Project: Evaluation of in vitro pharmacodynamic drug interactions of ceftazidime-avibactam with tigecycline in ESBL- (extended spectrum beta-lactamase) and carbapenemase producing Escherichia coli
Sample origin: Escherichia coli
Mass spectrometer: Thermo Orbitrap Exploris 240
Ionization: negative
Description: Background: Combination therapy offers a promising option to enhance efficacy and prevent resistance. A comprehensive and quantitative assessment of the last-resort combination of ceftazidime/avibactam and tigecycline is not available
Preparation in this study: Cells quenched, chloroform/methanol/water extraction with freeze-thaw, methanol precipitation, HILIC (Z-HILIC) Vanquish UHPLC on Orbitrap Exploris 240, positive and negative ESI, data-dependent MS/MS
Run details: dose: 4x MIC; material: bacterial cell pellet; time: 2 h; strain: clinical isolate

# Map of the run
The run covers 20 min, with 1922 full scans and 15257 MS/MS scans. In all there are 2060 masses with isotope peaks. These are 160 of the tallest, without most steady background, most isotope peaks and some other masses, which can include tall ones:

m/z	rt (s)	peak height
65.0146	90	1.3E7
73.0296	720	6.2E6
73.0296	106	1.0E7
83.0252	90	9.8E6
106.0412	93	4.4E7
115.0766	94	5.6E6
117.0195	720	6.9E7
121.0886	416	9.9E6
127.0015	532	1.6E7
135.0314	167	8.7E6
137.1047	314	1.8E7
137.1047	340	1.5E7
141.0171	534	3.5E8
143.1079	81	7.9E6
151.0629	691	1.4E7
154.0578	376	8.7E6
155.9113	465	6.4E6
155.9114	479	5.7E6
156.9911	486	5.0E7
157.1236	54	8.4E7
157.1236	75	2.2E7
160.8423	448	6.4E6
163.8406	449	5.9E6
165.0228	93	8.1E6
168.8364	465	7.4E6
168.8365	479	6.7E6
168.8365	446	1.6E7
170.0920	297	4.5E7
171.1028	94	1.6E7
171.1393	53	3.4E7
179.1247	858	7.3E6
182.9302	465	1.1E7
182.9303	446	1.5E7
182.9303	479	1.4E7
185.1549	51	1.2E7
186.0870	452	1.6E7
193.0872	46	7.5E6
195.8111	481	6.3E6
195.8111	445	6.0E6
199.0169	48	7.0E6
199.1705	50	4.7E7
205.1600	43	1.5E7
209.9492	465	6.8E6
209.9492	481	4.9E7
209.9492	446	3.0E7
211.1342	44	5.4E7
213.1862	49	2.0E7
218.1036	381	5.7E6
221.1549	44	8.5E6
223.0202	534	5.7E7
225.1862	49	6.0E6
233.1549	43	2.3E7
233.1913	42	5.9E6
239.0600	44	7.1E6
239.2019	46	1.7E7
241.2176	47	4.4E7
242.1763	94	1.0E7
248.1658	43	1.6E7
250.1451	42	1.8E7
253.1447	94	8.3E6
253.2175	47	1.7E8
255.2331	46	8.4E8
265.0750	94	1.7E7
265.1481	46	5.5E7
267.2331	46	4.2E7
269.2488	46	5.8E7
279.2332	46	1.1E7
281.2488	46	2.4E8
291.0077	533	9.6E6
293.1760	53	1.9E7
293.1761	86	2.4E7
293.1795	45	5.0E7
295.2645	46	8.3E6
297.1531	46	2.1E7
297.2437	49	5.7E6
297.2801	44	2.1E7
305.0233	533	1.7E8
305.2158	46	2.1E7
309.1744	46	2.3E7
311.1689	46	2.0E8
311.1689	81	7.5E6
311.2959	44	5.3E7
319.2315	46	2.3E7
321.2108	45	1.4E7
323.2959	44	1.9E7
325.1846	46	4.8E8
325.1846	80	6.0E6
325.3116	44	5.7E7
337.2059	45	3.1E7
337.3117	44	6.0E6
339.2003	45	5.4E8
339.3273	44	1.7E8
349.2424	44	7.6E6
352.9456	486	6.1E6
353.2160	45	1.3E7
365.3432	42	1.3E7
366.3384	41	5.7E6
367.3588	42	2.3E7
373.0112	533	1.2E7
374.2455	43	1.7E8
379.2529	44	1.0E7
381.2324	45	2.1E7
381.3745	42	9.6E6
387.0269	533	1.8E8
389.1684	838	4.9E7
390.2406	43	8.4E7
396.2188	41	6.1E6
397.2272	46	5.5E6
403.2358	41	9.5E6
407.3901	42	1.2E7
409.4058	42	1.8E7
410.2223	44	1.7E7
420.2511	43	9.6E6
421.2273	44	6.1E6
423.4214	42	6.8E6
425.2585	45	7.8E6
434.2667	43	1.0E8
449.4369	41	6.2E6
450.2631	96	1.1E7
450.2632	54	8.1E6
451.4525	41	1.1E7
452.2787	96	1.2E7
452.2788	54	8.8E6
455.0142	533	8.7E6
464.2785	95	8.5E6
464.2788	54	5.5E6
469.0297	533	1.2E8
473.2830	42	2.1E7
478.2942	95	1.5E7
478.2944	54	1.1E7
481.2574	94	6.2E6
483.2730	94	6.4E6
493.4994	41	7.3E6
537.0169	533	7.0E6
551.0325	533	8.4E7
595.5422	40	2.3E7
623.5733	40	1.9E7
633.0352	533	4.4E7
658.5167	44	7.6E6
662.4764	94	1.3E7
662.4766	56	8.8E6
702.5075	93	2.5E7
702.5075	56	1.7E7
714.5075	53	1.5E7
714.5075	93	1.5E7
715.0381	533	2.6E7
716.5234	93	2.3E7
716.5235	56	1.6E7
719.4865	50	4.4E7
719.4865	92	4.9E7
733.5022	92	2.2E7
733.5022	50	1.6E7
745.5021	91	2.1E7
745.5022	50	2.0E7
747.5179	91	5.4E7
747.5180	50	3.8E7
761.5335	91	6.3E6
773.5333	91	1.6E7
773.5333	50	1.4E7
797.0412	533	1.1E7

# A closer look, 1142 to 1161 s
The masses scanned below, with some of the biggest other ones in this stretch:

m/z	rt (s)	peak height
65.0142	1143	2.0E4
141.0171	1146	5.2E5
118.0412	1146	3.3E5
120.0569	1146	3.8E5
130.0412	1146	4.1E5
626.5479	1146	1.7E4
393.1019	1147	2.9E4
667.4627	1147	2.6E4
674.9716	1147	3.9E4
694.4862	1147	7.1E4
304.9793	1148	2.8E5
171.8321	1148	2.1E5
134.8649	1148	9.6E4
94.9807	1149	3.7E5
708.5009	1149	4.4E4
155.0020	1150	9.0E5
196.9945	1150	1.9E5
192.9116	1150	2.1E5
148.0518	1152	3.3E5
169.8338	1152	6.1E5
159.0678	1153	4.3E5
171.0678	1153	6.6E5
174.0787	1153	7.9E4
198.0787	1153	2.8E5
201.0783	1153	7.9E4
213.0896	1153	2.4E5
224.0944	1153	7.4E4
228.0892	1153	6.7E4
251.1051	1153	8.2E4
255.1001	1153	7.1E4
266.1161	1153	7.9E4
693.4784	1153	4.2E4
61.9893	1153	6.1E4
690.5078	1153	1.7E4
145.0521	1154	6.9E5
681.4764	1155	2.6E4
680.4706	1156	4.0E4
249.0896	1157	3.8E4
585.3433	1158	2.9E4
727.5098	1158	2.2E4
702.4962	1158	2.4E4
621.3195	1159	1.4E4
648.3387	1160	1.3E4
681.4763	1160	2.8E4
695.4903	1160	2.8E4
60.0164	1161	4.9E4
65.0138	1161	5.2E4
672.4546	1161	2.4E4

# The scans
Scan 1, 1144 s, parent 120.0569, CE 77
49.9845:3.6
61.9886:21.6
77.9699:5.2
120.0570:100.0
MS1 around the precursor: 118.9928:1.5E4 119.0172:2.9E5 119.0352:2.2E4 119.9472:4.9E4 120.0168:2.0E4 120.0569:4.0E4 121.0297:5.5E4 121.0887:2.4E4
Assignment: The ion is C6H6N3-. This scan alone may not settle the call. The spectrum may be mixed.

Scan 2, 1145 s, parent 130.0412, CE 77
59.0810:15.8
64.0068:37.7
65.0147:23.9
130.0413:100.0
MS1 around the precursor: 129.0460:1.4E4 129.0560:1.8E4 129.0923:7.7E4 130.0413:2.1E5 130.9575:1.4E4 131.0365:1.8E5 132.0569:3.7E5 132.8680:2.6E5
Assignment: Ion C7H4N3-, likely [M-H]- of C7H5N3; structure open.
Structure candidates for C7H5N3 [M-H]-, most likely first:
- 1,4,10-triazabicyclo[5.3.0]deca-2,4,5,7,9-pentaene, C1=Cc2ccnn2C=CN=1: 0.04
- 1,4,9-triazabicyclo[5.3.0]deca-2,3,5,7,9-pentaene, C1=Cn2cncc2C=CN=1: 0.04
- 3,4,8-triazatricyclo[5.2.1.02,6]deca-1(9),2(6),4,7-tetraene, C1=C2CC(=N1)c1cn[nH]c12: 0.03
- other: 0.89
Fragment ions:
- 130.0413 C7H4N3- precursor
- 65.0147 C3HN2- (C4H3N lost)
- 64.0068 C3N2-•

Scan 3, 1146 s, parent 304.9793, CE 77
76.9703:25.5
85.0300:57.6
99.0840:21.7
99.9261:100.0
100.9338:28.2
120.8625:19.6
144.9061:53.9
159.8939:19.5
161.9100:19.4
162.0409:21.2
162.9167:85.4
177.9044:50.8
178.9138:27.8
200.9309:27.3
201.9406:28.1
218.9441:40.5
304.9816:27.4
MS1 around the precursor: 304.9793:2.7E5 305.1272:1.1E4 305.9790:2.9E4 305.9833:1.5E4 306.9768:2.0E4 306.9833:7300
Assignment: Reads as inorganic or metal-containing ion.

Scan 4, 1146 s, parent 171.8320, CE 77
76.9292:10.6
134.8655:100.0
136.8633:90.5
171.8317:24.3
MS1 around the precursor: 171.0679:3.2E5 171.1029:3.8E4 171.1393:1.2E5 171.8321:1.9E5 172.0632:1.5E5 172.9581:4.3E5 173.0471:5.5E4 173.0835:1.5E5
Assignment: Reads as inorganic or metal-containing ion. This scan alone may not settle the call. The spectrum may be mixed.

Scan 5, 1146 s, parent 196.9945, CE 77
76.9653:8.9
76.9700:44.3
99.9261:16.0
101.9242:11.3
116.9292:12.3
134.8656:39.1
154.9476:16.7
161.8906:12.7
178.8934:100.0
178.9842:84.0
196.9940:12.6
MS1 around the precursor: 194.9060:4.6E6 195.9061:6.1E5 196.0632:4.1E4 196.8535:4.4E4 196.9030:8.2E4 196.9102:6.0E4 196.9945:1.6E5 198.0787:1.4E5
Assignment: Reads as inorganic or metal-containing ion. The spectrum may be mixed.

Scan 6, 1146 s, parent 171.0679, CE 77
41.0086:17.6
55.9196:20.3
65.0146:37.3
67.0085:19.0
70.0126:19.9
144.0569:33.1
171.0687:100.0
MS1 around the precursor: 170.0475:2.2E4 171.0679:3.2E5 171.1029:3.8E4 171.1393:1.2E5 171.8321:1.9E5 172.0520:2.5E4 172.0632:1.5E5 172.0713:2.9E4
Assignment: Ion C9H7N4-, likely [M-H]- of C9H8N4; structure open.

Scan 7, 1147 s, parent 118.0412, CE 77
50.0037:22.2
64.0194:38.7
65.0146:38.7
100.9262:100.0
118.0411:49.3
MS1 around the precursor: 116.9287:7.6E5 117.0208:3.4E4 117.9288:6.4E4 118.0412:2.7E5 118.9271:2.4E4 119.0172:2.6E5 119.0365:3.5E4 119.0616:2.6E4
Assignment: Ion C6H4N3-, likely [M-H]- of C6H5N3; structure open.

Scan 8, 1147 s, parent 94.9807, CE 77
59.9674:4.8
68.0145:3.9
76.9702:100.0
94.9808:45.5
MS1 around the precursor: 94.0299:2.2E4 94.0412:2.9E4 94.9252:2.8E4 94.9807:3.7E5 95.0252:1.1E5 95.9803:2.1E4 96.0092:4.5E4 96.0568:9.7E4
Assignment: Ion CH3O3S-, likely [M-H]- of CH4O3S; structure open. This scan alone may not settle the call.
Structure candidates for CH4O3S [M-H]-, most likely first:
- Methanesulfonic acid, CS(=O)(=O)O: 0.29
- C=S(=O)(O)O: 0.04
- other: 0.67
Fragment ions:
- 94.9808 CH3O3S- precursor
- 76.9702 CHO2S- (H2O lost)

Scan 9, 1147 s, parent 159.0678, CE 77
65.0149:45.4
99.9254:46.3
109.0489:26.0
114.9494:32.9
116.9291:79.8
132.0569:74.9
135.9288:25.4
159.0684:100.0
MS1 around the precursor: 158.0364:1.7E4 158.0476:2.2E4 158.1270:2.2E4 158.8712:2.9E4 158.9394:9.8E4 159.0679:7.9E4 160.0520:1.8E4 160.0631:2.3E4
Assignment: Ion formula probably C8H7N4-. The spectrum may be mixed.

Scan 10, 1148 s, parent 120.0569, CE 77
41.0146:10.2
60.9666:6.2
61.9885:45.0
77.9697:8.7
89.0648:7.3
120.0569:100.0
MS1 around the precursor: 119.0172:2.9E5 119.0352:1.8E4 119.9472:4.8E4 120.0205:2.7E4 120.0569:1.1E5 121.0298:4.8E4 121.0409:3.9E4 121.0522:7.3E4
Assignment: The ion is C6H6N3-. This scan alone may not settle the call.

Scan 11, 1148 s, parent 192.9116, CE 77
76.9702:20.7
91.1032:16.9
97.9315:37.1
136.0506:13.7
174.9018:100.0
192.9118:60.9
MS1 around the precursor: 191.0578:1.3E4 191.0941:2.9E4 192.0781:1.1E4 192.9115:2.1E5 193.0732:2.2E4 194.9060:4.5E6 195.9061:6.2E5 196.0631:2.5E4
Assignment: Reads as inorganic or metal-containing ion. This scan alone may not settle the call.

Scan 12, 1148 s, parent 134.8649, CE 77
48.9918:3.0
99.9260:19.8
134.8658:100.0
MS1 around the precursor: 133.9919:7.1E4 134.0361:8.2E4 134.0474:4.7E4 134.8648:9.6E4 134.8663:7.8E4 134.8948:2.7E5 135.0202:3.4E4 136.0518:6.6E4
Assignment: Reads as inorganic or metal-containing ion. This scan alone may not settle the call. The spectrum may be mixed.

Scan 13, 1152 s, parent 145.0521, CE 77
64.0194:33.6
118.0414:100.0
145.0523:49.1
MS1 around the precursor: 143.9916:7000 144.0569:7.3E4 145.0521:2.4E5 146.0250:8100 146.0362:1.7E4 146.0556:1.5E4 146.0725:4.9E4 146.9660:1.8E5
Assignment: Ion C7H5N4-, likely [M-H]- of C7H6N4; structure open.
Fragment ions:
- 145.0523 C7H5N4- precursor
- 118.0414 C6H4N3- (HCN lost)
- 64.0194 C4H2N- (C3H3N3 lost)

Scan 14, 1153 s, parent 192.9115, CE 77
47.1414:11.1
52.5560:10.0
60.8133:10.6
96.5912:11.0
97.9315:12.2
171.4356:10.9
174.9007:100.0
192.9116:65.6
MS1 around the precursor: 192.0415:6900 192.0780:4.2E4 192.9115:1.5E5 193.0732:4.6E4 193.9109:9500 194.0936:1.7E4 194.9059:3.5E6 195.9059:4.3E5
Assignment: Reads as inorganic or metal-containing ion. This scan alone may not settle the call.

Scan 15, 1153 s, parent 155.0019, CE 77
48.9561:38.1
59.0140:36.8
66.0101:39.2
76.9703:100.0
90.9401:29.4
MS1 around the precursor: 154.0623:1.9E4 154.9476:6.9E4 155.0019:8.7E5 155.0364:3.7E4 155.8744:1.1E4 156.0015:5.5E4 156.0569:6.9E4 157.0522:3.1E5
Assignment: Ion formula probably C3H7O5S-.
Fragment ions:
- 76.9703 CHO2S- (C2H6O3 lost)
- 59.0140 C2H3O2- (CH4O3S lost)

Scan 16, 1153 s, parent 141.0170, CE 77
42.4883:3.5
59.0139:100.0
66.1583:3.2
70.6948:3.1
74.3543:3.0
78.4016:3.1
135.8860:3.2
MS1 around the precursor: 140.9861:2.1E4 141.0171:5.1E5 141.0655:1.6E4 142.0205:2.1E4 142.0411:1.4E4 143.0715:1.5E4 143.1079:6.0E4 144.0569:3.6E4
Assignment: Ion formula probably C4H6NaO4-. This ion alone may not settle the call.
Fragment ions:
- 59.0139 C2H3O2- (C2H3NaO2 lost)

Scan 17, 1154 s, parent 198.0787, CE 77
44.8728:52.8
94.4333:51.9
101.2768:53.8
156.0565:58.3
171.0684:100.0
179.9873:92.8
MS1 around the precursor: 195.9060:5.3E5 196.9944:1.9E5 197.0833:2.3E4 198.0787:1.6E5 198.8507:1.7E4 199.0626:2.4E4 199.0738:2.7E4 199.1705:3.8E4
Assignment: Ion C10H8N5-, likely [M-H]- of C10H9N5; structure open. Some main peaks are unassigned, so the spectrum may be mixed.

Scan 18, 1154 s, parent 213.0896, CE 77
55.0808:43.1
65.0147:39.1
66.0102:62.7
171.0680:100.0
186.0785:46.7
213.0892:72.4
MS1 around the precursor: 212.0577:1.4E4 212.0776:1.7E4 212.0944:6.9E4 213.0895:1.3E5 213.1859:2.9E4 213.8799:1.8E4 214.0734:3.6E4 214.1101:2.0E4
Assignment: Ion C10H9N6-, likely [M-H]- of C10H10N6; structure open.
Fragment ions:
- 213.0892 C10H9N6- precursor
- 186.0785 C9H8N5- (HCN lost)
- 171.0680 C9H7N4- (CH2N2 lost)
- 65.0147 C3HN2-

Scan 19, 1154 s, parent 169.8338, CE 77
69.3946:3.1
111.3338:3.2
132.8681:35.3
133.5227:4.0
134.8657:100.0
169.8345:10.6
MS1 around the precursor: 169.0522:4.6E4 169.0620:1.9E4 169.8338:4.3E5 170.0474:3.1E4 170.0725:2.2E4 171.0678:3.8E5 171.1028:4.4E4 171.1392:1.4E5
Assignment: Reads as inorganic or metal-containing ion. This scan alone may not settle the call.

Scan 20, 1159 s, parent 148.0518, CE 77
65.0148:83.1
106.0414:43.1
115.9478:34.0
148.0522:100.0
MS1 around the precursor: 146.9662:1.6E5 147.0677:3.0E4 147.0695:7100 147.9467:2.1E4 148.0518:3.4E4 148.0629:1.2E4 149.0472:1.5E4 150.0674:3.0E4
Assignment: Ion C7H6N3O-, likely [M-H]- of C7H7N3O; structure open.
Structure candidates for C7H7N3O [M-H]-, most likely first:
- 1-(2-oxopropyl)pyrazole-4-carbonitrile, CC(=O)Cn1cc(C#N)cn1: 0.08
- 7-methyl-8H-imidazo[1,2-a]pyrimidin-5-one, Cc1cc(=O)n2ccnc2[nH]1: 0.05
- 5-methyl-1H-pyrazolo[1,5-a]pyrimidin-7-one, Cc1cc(=O)n2[nH]ccc2n1: 0.05
- other: 0.82
Fragment ions:
- 148.0522 C7H6N3O- precursor
- 106.0414 C5H4N3- (C2H2O lost)
- 65.0148 C3HN2- (C4H5NO lost)

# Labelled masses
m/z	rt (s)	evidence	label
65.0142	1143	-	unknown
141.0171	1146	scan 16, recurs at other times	tentatively C4H6NaO4- (perhaps background, or a peak's tail)
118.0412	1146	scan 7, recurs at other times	probably C6H5N3 [M-H]- (perhaps background, or a peak's tail)
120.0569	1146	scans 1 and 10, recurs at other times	probably C6H6N3- (the spectrum may be mixed) (perhaps background, or a peak's tail)
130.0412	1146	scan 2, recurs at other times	probably C7H5N3 [M-H]- (perhaps background, or a peak's tail)
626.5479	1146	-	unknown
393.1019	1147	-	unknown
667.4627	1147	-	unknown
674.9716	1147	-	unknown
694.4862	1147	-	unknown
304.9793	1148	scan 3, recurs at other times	probably an inorganic or metal-containing ion (perhaps background, or a peak's tail)
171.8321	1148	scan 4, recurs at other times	probably an inorganic or metal-containing ion (perhaps background, or a peak's tail)
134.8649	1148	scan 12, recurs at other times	probably an inorganic or metal-containing ion (perhaps background, or a peak's tail)
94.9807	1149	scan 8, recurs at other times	probably CH4O3S [M-H]- (perhaps background, or a peak's tail)
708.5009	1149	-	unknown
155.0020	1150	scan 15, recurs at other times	tentatively C3H7O5S- (perhaps background, or a peak's tail)
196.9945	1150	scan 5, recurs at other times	probably an inorganic or metal-containing ion (perhaps background, or a peak's tail)
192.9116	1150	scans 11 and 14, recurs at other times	probably an inorganic or metal-containing ion (perhaps background, or a peak's tail)
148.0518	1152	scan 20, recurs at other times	probably C7H7N3O [M-H]- (perhaps background, or a peak's tail)
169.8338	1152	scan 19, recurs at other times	probably an inorganic or metal-containing ion (perhaps background, or a peak's tail)
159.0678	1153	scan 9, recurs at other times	tentatively C8H7N4- (the spectrum may be mixed) (perhaps background, or a peak's tail)
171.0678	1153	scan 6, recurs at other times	probably C9H8N4 [M-H]- (perhaps background, or a peak's tail)
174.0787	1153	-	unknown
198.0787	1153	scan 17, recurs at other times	probably C10H9N5 [M-H]- (the spectrum may be mixed) (perhaps background, or a peak's tail)
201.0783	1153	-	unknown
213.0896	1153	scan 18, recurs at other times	probably C10H10N6 [M-H]- (perhaps background, or a peak's tail)
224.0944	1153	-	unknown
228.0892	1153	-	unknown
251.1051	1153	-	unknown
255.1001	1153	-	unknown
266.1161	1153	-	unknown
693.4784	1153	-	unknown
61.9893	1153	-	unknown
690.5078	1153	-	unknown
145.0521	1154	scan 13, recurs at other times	probably C7H6N4 [M-H]- (perhaps background, or a peak's tail)
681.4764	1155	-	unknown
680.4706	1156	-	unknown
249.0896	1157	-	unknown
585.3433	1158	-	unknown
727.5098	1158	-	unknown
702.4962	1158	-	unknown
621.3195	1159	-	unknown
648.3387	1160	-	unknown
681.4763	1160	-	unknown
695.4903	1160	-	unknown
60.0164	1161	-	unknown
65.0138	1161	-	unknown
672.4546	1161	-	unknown